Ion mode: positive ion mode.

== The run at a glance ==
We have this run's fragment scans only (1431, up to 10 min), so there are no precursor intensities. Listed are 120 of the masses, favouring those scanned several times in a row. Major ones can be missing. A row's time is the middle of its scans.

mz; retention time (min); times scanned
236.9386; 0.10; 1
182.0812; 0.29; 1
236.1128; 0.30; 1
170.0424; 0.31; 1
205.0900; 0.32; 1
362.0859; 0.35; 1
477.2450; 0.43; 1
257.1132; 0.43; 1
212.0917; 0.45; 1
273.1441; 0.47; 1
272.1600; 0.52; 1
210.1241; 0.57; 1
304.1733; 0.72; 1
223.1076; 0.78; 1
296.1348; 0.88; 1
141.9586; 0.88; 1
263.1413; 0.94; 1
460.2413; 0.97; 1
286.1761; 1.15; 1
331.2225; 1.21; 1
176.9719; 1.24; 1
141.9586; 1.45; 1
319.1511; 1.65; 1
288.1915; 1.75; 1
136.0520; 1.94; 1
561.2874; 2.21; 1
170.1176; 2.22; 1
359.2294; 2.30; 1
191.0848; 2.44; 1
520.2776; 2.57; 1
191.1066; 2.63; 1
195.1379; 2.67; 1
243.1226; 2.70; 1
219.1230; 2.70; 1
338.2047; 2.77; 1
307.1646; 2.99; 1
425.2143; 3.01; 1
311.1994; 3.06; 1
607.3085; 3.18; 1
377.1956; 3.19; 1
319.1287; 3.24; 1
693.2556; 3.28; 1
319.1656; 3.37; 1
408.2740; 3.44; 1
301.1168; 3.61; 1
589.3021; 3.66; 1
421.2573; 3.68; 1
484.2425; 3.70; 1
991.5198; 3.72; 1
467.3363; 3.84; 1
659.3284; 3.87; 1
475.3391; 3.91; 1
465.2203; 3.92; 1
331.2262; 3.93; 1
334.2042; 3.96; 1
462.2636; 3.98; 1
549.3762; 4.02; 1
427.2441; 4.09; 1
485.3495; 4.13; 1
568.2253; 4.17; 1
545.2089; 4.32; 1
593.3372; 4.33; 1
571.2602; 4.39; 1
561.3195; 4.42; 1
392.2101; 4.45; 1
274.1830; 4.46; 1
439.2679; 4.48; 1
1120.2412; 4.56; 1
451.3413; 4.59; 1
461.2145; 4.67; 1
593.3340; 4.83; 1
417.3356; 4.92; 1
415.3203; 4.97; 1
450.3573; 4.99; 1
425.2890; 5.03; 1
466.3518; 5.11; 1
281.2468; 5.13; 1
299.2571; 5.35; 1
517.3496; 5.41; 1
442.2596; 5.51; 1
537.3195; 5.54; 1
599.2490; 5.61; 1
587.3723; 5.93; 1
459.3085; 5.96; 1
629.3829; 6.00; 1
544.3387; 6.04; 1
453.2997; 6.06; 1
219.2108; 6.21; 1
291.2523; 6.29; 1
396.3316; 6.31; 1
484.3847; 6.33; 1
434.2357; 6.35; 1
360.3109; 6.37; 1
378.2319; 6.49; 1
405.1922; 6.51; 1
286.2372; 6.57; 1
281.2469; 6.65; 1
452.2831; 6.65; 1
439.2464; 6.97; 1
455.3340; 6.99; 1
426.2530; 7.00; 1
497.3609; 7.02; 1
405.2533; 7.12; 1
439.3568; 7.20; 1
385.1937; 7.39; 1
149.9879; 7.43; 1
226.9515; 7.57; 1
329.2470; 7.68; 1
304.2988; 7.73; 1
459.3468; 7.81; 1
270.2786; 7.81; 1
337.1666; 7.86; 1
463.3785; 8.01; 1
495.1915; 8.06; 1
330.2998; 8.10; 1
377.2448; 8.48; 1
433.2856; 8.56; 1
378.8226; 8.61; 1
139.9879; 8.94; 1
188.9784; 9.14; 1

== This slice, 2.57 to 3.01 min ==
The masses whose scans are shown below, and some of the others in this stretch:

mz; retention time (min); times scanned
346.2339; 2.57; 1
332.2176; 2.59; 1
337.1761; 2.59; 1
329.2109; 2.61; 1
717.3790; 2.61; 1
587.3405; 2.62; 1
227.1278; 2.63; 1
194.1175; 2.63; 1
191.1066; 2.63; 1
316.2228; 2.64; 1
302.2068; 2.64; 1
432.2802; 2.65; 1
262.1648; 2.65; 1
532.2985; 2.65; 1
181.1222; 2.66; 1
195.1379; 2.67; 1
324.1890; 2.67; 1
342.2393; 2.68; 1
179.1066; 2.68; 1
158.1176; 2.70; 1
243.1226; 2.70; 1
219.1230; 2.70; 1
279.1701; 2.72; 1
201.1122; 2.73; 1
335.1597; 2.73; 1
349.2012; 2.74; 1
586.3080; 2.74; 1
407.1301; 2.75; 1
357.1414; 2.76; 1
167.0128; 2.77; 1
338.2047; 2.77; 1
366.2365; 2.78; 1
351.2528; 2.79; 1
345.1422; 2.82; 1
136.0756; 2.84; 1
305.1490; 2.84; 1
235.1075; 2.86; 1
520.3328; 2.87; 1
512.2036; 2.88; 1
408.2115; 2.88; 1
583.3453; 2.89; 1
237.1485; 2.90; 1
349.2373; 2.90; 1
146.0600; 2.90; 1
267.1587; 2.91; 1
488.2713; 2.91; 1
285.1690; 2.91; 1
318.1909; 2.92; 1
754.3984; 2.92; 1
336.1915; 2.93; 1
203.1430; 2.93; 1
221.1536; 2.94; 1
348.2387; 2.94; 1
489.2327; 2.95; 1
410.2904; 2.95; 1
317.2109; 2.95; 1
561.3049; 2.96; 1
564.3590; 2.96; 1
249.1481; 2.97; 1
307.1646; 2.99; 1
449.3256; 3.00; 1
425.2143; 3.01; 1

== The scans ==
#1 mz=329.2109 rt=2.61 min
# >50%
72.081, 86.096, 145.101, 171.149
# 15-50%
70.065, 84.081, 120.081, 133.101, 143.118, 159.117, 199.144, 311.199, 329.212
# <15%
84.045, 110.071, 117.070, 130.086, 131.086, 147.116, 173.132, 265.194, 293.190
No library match. No formula scored well. Losses from the precursor: 2 H2O to 293.190. By mass alone: 159.117 C12H15+, 145.101 C11H13+, 133.101 C10H13+, 131.086 C10H11+, 120.081 C8H10N+, 117.070 C9H9+, 110.071 C5H8N3+, 86.096 C5H12N+, 84.081 C5H10N+, 84.045 C4H6NO+, 72.081 C4H10N+, 70.065 C4H8N+.

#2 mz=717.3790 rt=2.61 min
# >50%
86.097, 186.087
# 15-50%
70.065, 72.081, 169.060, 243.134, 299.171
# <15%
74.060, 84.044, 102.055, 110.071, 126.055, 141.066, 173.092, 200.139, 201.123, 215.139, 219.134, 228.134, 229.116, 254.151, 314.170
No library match. No formula scored well. By mass alone: 173.092 C7H13N2O3+, 169.060 C7H9N2O3+, 141.066 C6H9N2O2+, 102.055 C4H8NO2+, 86.097 C5H12N+, 84.044 C4H6NO+, 74.060 C3H8NO+, 72.081 C4H10N+, 70.065 C4H8N+.

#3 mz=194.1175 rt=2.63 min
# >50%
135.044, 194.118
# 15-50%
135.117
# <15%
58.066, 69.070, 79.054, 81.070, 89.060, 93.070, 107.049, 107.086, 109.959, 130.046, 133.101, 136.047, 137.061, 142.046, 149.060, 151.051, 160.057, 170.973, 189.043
The ion is C11H16NO2+.
Assigned peaks: 194.118 = C11H16NO2+ (precursor); 135.117 = C10H15+; 135.044 = C8H7O2+; 133.101 = C10H13+; 107.049 = C7H7O+; 69.070 = C5H9+; 58.066 = C3H8N+

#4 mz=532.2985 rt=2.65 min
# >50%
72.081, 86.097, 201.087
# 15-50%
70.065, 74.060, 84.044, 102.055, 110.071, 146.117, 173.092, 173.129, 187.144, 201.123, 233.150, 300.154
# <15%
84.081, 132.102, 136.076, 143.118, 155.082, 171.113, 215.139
Likely formula C23H41N5O9 ([M+H]+, ion C23H42N5O9+).
Assigned peaks: 300.154 = C13H22N3O5+; 233.150 = C10H21N2O4+; 215.139 = C10H19N2O3+; 201.123 = C9H17N2O3+; 201.087 = C8H13N2O4+; 187.144 = C9H19N2O2+; 173.129 = C8H17N2O2+; 173.092 = C7H13N2O3+; 171.113 = C8H15N2O2+; 155.082 = C7H11N2O2+; 146.117 = C7H16NO2+; 143.118 = C7H15N2O+; 136.076 = C8H10NO+; 132.102 = C6H14NO2+; 110.071 = C5H8N3+; 102.055 = C4H8NO2+; 86.097 = C5H12N+; 84.081 = C5H10N+; 84.044 = C4H6NO+; 74.060 = C3H8NO+; 72.081 = C4H10N+; 70.065 = C4H8N+

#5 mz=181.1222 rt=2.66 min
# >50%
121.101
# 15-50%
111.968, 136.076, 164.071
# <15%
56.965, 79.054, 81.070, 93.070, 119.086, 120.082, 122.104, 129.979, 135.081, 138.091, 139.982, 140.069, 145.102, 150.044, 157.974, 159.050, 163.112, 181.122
Likely formula C11H16O2 ([M+H]+, ion C11H17O2+). A better scan would help confirm this.
Assigned peaks: 181.122 = C11H17O2+ (precursor); 163.112 = C11H15O+; 121.101 = C9H13+; 119.086 = C9H11+; 93.070 = C7H9+

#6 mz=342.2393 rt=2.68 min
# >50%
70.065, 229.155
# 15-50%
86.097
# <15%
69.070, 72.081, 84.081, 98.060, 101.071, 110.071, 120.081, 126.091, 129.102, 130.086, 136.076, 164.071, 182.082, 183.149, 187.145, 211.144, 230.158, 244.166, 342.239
Putatively diprotin A (C17H31N3O4, [M+H]+): CCC(C)C(N)C(=O)N1CCCC1C(=O)NC(C(=O)O)C(C)CC A positional isomer or stereoisomer could give the same spectrum.
Assigned peaks: 342.239 = C17H32N3O4+ (precursor); 229.155 = C11H21N2O3+; 211.144 = C11H19N2O2+; 183.149 = C10H19N2O+; 129.102 = C6H13N2O+; 98.060 = C5H8NO+; 86.097 = C5H12N+; 84.081 = C5H10N+; 72.081 = C4H10N+; 70.065 = C4H8N+

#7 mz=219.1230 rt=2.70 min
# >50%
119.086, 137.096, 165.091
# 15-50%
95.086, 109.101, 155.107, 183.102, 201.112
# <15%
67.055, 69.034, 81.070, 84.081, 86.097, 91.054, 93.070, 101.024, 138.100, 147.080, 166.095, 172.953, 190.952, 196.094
[M+H]+ of C10H18O5; a weak lead is 4-hydroxydecanedioic acid, O=C(O)CCCCCC(O)CCC(=O)O or something close to it.
Assigned peaks: 201.112 = C10H17O4+; 183.102 = C10H15O3+; 165.091 = C10H13O2+; 155.107 = C9H15O2+; 147.080 = C10H11O+; 137.096 = C9H13O+; 119.086 = C9H11+; 109.101 = C8H13+; 101.024 = C4H5O3+; 95.086 = C7H11+; 93.070 = C7H9+; 91.054 = C7H7+; 67.055 = C5H7+

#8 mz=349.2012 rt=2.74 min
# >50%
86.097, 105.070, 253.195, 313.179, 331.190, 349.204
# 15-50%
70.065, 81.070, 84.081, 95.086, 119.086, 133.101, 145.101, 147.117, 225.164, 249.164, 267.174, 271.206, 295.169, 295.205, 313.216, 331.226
Probably not a sample metabolite as such: calcium adduct ion, CaC15H32N3O2Na+.

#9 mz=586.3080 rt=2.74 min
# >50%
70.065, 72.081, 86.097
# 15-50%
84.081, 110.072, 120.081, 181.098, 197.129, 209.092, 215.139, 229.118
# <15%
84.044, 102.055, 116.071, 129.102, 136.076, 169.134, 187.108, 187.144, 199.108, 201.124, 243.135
[M+H]+ of C26H43N5O10; a weak lead is CCC(C)C(NC(=O)C(CCC(=O)O)NC(=O)C(N)C(C)C)C(=O)N1CCCC1C(=O)NC(CCC(=O)O)C(=O)O or something close to it. Class: Polypeptides.
Assigned peaks: 243.135 = C11H19N2O4+; 229.118 = C10H17N2O4+; 215.139 = C10H19N2O3+; 209.092 = C10H13N2O3+; 201.124 = C9H17N2O3+; 199.108 = C9H15N2O3+; 197.129 = C10H17N2O2+; 187.144 = C9H19N2O2+; 187.108 = C8H15N2O3+; 181.098 = C9H13N2O2+; 169.134 = C9H17N2O+; 136.076 = C8H10NO+; 129.102 = C6H13N2O+; 120.081 = C8H10N+; 116.071 = C5H10NO2+; 110.072 = C5H8N3+; 102.055 = C4H8NO2+; 86.097 = C5H12N+; 84.081 = C5H10N+; 84.044 = C4H6NO+; 72.081 = C4H10N+; 70.065 = C4H8N+

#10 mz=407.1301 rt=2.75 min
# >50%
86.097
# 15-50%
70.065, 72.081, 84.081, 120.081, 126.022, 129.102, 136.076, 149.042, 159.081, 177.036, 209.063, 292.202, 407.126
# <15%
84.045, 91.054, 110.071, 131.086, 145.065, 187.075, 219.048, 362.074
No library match. No formula scored well. Losses from the precursor: C2H7N to 362.074. By mass alone: 131.086 C10H11+, 129.102 C6H13N2O+, 120.081 C8H10N+, 110.071 C5H8N3+, 91.054 C7H7+, 86.097 C5H12N+, 84.081 C5H10N+, 84.045 C4H6NO+, 72.081 C4H10N+, 70.065 C4H8N+.

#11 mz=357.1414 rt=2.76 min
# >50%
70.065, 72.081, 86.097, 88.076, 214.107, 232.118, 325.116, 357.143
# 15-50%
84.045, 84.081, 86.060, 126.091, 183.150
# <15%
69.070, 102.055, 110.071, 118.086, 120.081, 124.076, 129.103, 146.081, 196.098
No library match. No formula scored well. Losses from the precursor: CH4O to 325.116. By mass alone: 146.081 C6H12NO3+, 129.103 C6H13N2O+, 124.076 C7H10NO+, 120.081 C8H10N+, 118.086 C5H12NO2+, 110.071 C5H8N3+, 102.055 C4H8NO2+, 88.076 C4H10NO+, 86.097 C5H12N+, 86.060 C4H8NO+, 84.081 C5H10N+, 84.045 C4H6NO+, 72.081 C4H10N+, 70.065 C4H8N+, 69.070 C5H9+.

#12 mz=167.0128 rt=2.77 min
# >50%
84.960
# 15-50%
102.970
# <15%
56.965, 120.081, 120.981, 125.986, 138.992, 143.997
Reads as inorganic or metal-containing ion.

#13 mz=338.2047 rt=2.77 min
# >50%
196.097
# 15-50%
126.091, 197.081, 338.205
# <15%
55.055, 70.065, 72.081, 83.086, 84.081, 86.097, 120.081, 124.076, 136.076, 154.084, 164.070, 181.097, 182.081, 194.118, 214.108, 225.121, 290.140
Likely formula C15H29N3O4 ([M+Na]+, ion C15H29N3NaO4+). A better scan would help confirm this.
Assigned peaks: 338.205 = C15H29N3NaO4+ (precursor); 225.121 = C9H18N2NaO3+; 197.081 = C10H13O4+; 196.097 = C10H14NO3+; 194.118 = C11H16NO2+; 182.081 = C9H12NO3+; 181.097 = C9H13N2O2+; 164.070 = C9H10NO2+; 136.076 = C8H10NO+; 126.091 = C7H12NO+; 124.076 = C7H10NO+; 86.097 = C5H12N+; 83.086 = C6H11+

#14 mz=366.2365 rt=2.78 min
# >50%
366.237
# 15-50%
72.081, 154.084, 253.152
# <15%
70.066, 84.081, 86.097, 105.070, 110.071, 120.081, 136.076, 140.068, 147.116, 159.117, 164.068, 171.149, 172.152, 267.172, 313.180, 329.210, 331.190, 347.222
Likely formula C17H33N3O4 ([M+Na]+, ion C17H33N3NaO4+).
Assigned peaks: 366.237 = C17H33N3NaO4+ (precursor); 267.172 = C14H23N2O3+; 253.152 = C11H22N2NaO3+; 171.149 = C9H19N2O+; 164.068 = C7H11NNaO2+; 159.117 = C12H15+; 154.084 = C6H13NNaO2+; 147.116 = C11H15+; 140.068 = C5H11NNaO2+; 136.076 = C8H10NO+; 120.081 = C8H10N+; 110.071 = C5H8N3+; 105.070 = C8H9+; 86.097 = C5H12N+; 84.081 = C5H10N+; 72.081 = C4H10N+; 70.066 = C4H8N+

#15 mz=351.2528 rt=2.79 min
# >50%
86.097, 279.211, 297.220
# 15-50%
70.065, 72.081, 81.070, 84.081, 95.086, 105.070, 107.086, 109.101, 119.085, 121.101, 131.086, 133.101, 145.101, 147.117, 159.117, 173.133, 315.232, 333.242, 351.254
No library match. No formula scored well. Losses from the precursor: H2O to 333.242, 2 H2O to 315.232, 3 H2O to 297.220. By mass alone: 173.133 C13H17+, 159.117 C12H15+, 147.117 C11H15+, 145.101 C11H13+, 133.101 C10H13+, 131.086 C10H11+, 121.101 C9H13+, 119.085 C9H11+, 109.101 C8H13+, 107.086 C8H11+, 105.070 C8H9+, 95.086 C7H11+, 86.097 C5H12N+, 84.081 C5H10N+, 81.070 C6H9+, 72.081 C4H10N+, 70.065 C4H8N+.

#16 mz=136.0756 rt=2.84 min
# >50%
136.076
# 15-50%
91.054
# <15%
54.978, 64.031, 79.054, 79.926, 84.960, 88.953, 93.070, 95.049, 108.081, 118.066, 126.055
The ion is C8H10NO+.
Assigned peaks: 136.076 = C8H10NO+ (precursor); 118.066 = C8H8N+; 108.081 = C7H10N+; 95.049 = C6H7O+; 93.070 = C7H9+; 91.054 = C7H7+; 79.054 = C6H7+

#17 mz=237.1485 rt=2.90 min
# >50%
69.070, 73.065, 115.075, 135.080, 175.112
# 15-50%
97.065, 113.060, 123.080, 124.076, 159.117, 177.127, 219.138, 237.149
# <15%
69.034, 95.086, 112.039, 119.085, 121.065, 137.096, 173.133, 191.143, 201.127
The ion is C14H21O3+.
Assigned peaks: 237.149 = C14H21O3+ (precursor); 219.138 = C14H19O2+; 201.127 = C14H17O+; 191.143 = C13H19O+; 177.127 = C12H17O+; 175.112 = C12H15O+; 173.133 = C13H17+; 159.117 = C12H15+; 137.096 = C9H13O+; 135.080 = C9H11O+; 123.080 = C8H11O+; 121.065 = C8H9O+; 119.085 = C9H11+; 115.075 = C6H11O2+; 113.060 = C6H9O2+; 97.065 = C6H9O+; 95.086 = C7H11+; 73.065 = C4H9O+; 69.070 = C5H9+; 69.034 = C4H5O+

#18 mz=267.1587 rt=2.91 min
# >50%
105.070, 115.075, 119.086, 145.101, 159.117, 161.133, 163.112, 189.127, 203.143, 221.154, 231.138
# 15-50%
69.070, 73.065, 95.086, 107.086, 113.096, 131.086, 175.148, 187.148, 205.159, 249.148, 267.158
The ion is C15H23O4+.
Assigned peaks: 267.158 = C15H23O4+ (precursor); 249.148 = C15H21O3+; 231.138 = C15H19O2+; 221.154 = C14H21O2+; 205.159 = C14H21O+; 203.143 = C14H19O+; 189.127 = C13H17O+; 187.148 = C14H19+; 175.148 = C13H19+; 163.112 = C11H15O+; 161.133 = C12H17+; 159.117 = C12H15+; 145.101 = C11H13+; 131.086 = C10H11+; 119.086 = C9H11+; 115.075 = C6H11O2+; 113.096 = C7H13O+; 107.086 = C8H11+; 105.070 = C8H9+; 95.086 = C7H11+; 73.065 = C4H9O+; 69.070 = C5H9+

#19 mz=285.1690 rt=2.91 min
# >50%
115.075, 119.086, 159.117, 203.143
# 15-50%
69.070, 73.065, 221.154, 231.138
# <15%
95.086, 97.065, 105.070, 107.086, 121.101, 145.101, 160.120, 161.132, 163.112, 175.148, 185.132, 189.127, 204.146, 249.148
The ion is C15H25O5+.
Assigned peaks: 249.148 = C15H21O3+; 231.138 = C15H19O2+; 221.154 = C14H21O2+; 203.143 = C14H19O+; 189.127 = C13H17O+; 185.132 = C14H17+; 175.148 = C13H19+; 163.112 = C11H15O+; 161.132 = C12H17+; 159.117 = C12H15+; 145.101 = C11H13+; 121.101 = C9H13+; 119.086 = C9H11+; 115.075 = C6H11O2+; 107.086 = C8H11+; 105.070 = C8H9+; 97.065 = C6H9O+; 95.086 = C7H11+; 73.065 = C4H9O+; 69.070 = C5H9+

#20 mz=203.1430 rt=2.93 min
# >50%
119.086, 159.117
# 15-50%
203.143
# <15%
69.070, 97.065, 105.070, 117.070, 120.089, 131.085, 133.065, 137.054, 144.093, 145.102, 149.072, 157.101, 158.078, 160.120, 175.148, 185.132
The ion is C14H19O+. Possibly formed in the source.
Assigned peaks: 203.143 = C14H19O+ (precursor); 159.117 = C12H15+; 119.086 = C9H11+

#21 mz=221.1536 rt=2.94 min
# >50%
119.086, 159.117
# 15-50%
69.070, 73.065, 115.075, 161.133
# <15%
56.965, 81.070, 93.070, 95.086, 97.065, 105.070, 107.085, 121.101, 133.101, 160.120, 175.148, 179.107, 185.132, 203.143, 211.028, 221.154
The ion is C14H21O2+.
Assigned peaks: 221.154 = C14H21O2+ (precursor); 203.143 = C14H19O+; 185.132 = C14H17+; 179.107 = C11H15O2+; 175.148 = C13H19+; 161.133 = C12H17+; 159.117 = C12H15+; 133.101 = C10H13+; 121.101 = C9H13+; 119.086 = C9H11+; 115.075 = C6H11O2+; 107.085 = C8H11+; 105.070 = C8H9+; 97.065 = C6H9O+; 95.086 = C7H11+; 93.070 = C7H9+; 81.070 = C6H9+; 73.065 = C4H9O+; 69.070 = C5H9+

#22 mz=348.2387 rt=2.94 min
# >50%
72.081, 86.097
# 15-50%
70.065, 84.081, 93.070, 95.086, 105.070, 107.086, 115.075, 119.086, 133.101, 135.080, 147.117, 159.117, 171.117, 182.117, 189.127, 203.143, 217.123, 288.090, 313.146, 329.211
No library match. Candidate ion formulas, none certain: C17H34NO6+, score 0.29. By mass alone: 147.117 C11H15+, 135.080 C9H11O+, 133.101 C10H13+, 119.086 C9H11+, 115.075 C6H11O2+, 107.086 C8H11+, 105.070 C8H9+, 95.086 C7H11+, 93.070 C7H9+, 86.097 C5H12N+, 84.081 C5H10N+, 72.081 C4H10N+, 70.065 C4H8N+.

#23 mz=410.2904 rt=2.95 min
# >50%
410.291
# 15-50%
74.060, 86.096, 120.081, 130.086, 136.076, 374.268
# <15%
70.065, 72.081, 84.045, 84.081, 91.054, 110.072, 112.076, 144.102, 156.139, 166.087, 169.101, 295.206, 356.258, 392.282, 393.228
Ion formula probably C23H40NO5+.
Assigned peaks: 410.291 = C23H40NO5+ (precursor); 392.282 = C23H38NO4+; 374.268 = C23H36NO3+; 356.258 = C23H34NO2+; 295.206 = C21H27O+; 169.101 = C13H13+; 166.087 = C9H12NO2+; 156.139 = C9H18NO+; 144.102 = C7H14NO2+; 136.076 = C8H10NO+; 130.086 = C6H12NO2+; 120.081 = C8H10N+; 112.076 = C6H10NO+; 91.054 = C7H7+; 86.096 = C5H12N+; 84.081 = C5H10N+; 84.045 = C4H6NO+; 74.060 = C3H8NO+; 72.081 = C4H10N+; 70.065 = C4H8N+

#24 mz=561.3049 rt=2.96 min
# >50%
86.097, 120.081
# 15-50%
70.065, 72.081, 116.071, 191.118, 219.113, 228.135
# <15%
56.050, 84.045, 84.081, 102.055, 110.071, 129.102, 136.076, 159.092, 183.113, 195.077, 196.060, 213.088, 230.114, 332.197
Likely formula C27H40N6O7 ([M+H]+, ion C27H41N6O7+).
Assigned peaks: 332.197 = C18H26N3O3+; 230.114 = C9H16N3O4+; 228.135 = C10H18N3O3+; 219.113 = C12H15N2O2+; 196.060 = C9H10NO4+; 195.077 = C9H11N2O3+; 191.118 = C11H15N2O+; 183.113 = C9H15N2O2+; 159.092 = C10H11N2+; 136.076 = C8H10NO+; 129.102 = C6H13N2O+; 120.081 = C8H10N+; 116.071 = C5H10NO2+; 110.071 = C5H8N3+; 86.097 = C5H12N+; 84.081 = C5H10N+; 84.045 = C4H6NO+; 72.081 = C4H10N+; 70.065 = C4H8N+

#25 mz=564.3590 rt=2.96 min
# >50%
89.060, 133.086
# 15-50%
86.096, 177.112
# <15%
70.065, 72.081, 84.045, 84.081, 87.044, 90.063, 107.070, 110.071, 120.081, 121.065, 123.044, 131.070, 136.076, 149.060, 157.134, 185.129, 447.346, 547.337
The ion is C24H54NO13+.
Assigned peaks: 177.112 = C8H17O4+; 133.086 = C6H13O3+; 131.070 = C6H11O3+; 89.060 = C4H9O2+; 87.044 = C4H7O2+

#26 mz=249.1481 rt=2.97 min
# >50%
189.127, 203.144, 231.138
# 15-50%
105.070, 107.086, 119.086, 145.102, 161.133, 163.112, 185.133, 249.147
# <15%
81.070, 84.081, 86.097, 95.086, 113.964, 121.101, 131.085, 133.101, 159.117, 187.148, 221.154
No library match. No formula scored well. Losses from the precursor: H2O to 231.138, CH2O2 to 203.144, C2H4O2 to 189.127, CH2O2 + H2O to 185.133. By mass alone: 163.112 C11H15O+, 161.133 C12H17+, 159.117 C12H15+, 145.102 C11H13+, 133.101 C10H13+, 131.085 C10H11+, 121.101 C9H13+, 119.086 C9H11+, 107.086 C8H11+, 105.070 C8H9+, 95.086 C7H11+, 86.097 C5H12N+, 84.081 C5H10N+, 81.070 C6H9+.

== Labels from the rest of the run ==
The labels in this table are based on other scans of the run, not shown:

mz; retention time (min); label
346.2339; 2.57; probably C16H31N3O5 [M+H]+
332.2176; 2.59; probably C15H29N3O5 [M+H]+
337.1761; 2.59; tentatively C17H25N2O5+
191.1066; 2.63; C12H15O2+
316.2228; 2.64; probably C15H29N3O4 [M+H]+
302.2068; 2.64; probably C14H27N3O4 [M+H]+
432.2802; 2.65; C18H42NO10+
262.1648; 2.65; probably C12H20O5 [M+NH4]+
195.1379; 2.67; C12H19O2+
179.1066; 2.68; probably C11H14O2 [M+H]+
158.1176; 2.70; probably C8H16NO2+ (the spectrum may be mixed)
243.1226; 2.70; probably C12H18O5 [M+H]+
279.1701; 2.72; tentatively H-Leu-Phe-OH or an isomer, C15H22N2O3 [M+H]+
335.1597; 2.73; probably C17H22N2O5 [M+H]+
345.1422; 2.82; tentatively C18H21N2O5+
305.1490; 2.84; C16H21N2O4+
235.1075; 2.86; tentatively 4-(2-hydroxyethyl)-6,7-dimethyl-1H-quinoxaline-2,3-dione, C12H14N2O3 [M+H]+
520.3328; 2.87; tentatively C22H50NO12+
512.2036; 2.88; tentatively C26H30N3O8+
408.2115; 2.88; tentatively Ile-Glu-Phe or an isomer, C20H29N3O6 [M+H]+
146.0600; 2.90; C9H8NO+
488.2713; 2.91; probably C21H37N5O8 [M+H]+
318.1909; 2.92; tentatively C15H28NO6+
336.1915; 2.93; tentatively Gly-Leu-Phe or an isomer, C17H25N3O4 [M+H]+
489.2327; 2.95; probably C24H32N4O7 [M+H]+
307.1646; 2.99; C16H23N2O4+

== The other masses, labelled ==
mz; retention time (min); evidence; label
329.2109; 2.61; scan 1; unlabelled
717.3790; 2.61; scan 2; unlabelled
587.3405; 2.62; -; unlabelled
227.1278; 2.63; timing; probably [M+H-H2O]+ of the molecule that gives 262.1648 (C12H20O5)
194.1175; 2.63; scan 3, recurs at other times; C11H16NO2+ (perhaps background, or a peak's tail)
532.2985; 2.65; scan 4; probably C23H41N5O9 [M+H]+
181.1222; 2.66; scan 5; probably C11H16O2 [M+H]+
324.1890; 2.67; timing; probably [M+Na]+ of the molecule that gives 302.2068 (C14H27N3O4)
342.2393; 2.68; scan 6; putatively diprotin A or an isomer, C17H31N3O4 [M+H]+
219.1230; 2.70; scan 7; tentatively 4-hydroxydecanedioic acid or an isomer, C10H18O5 [M+H]+
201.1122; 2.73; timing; probably [M+H-H2O]+ of the molecule that gives 219.1230 (tentatively 4-hydroxydecanedioic acid or an isomer)
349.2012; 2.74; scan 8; probably a calcium adduct ion
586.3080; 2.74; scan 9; tentatively CCC(C)C(NC(=O)C(CCC(=O)O)NC(=O)C(N)C(C)C)C(=O)N1CCCC1C(=O)NC(CCC(=O)O)C(=O)O or an isomer, C26H43N5O10 [M+H]+
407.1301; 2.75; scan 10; unlabelled
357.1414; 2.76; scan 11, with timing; probably [M+Na]+ of the molecule that gives 335.1597 (C17H22N2O5)
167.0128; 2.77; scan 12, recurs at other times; probably an inorganic or metal-containing ion (perhaps background, or a peak's tail)
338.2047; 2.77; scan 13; probably C15H29N3O4 [M+Na]+
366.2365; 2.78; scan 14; probably C17H33N3O4 [M+Na]+
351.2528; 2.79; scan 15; unlabelled
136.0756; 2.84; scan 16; C8H10NO+
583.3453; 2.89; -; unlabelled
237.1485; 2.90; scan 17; C14H21O3+
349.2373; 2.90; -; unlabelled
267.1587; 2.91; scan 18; C15H23O4+
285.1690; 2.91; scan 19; C15H25O5+
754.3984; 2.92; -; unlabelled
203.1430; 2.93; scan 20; C14H19O+
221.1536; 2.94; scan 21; C14H21O2+
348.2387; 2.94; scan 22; unlabelled
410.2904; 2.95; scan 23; tentatively C23H40NO5+
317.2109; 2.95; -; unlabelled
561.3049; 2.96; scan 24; probably C27H40N6O7 [M+H]+
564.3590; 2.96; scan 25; C24H54NO13+
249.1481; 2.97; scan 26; unlabelled
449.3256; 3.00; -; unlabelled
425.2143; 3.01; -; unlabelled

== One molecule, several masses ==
- At 2.64 min, 2 masses probably come from one molecule, C14H27N3O4: 302.2068 [M+H]+ and 324.1890 [M+Na]+.
- At 2.65 min, 2 masses probably come from one molecule, C12H20O5: 262.1648 [M+NH4]+ and 227.1278 [M+H-H2O]+.
- At 2.70 min, 2 masses probably come from one molecule, tentatively 4-hydroxydecanedioic acid or an isomer (C10H18O5): 219.1230 [M+H]+ and 201.1122 [M+H-H2O]+.
- At 2.73 min, 2 masses probably come from one molecule, C17H22N2O5: 335.1597 [M+H]+ and 357.1414 [M+Na]+.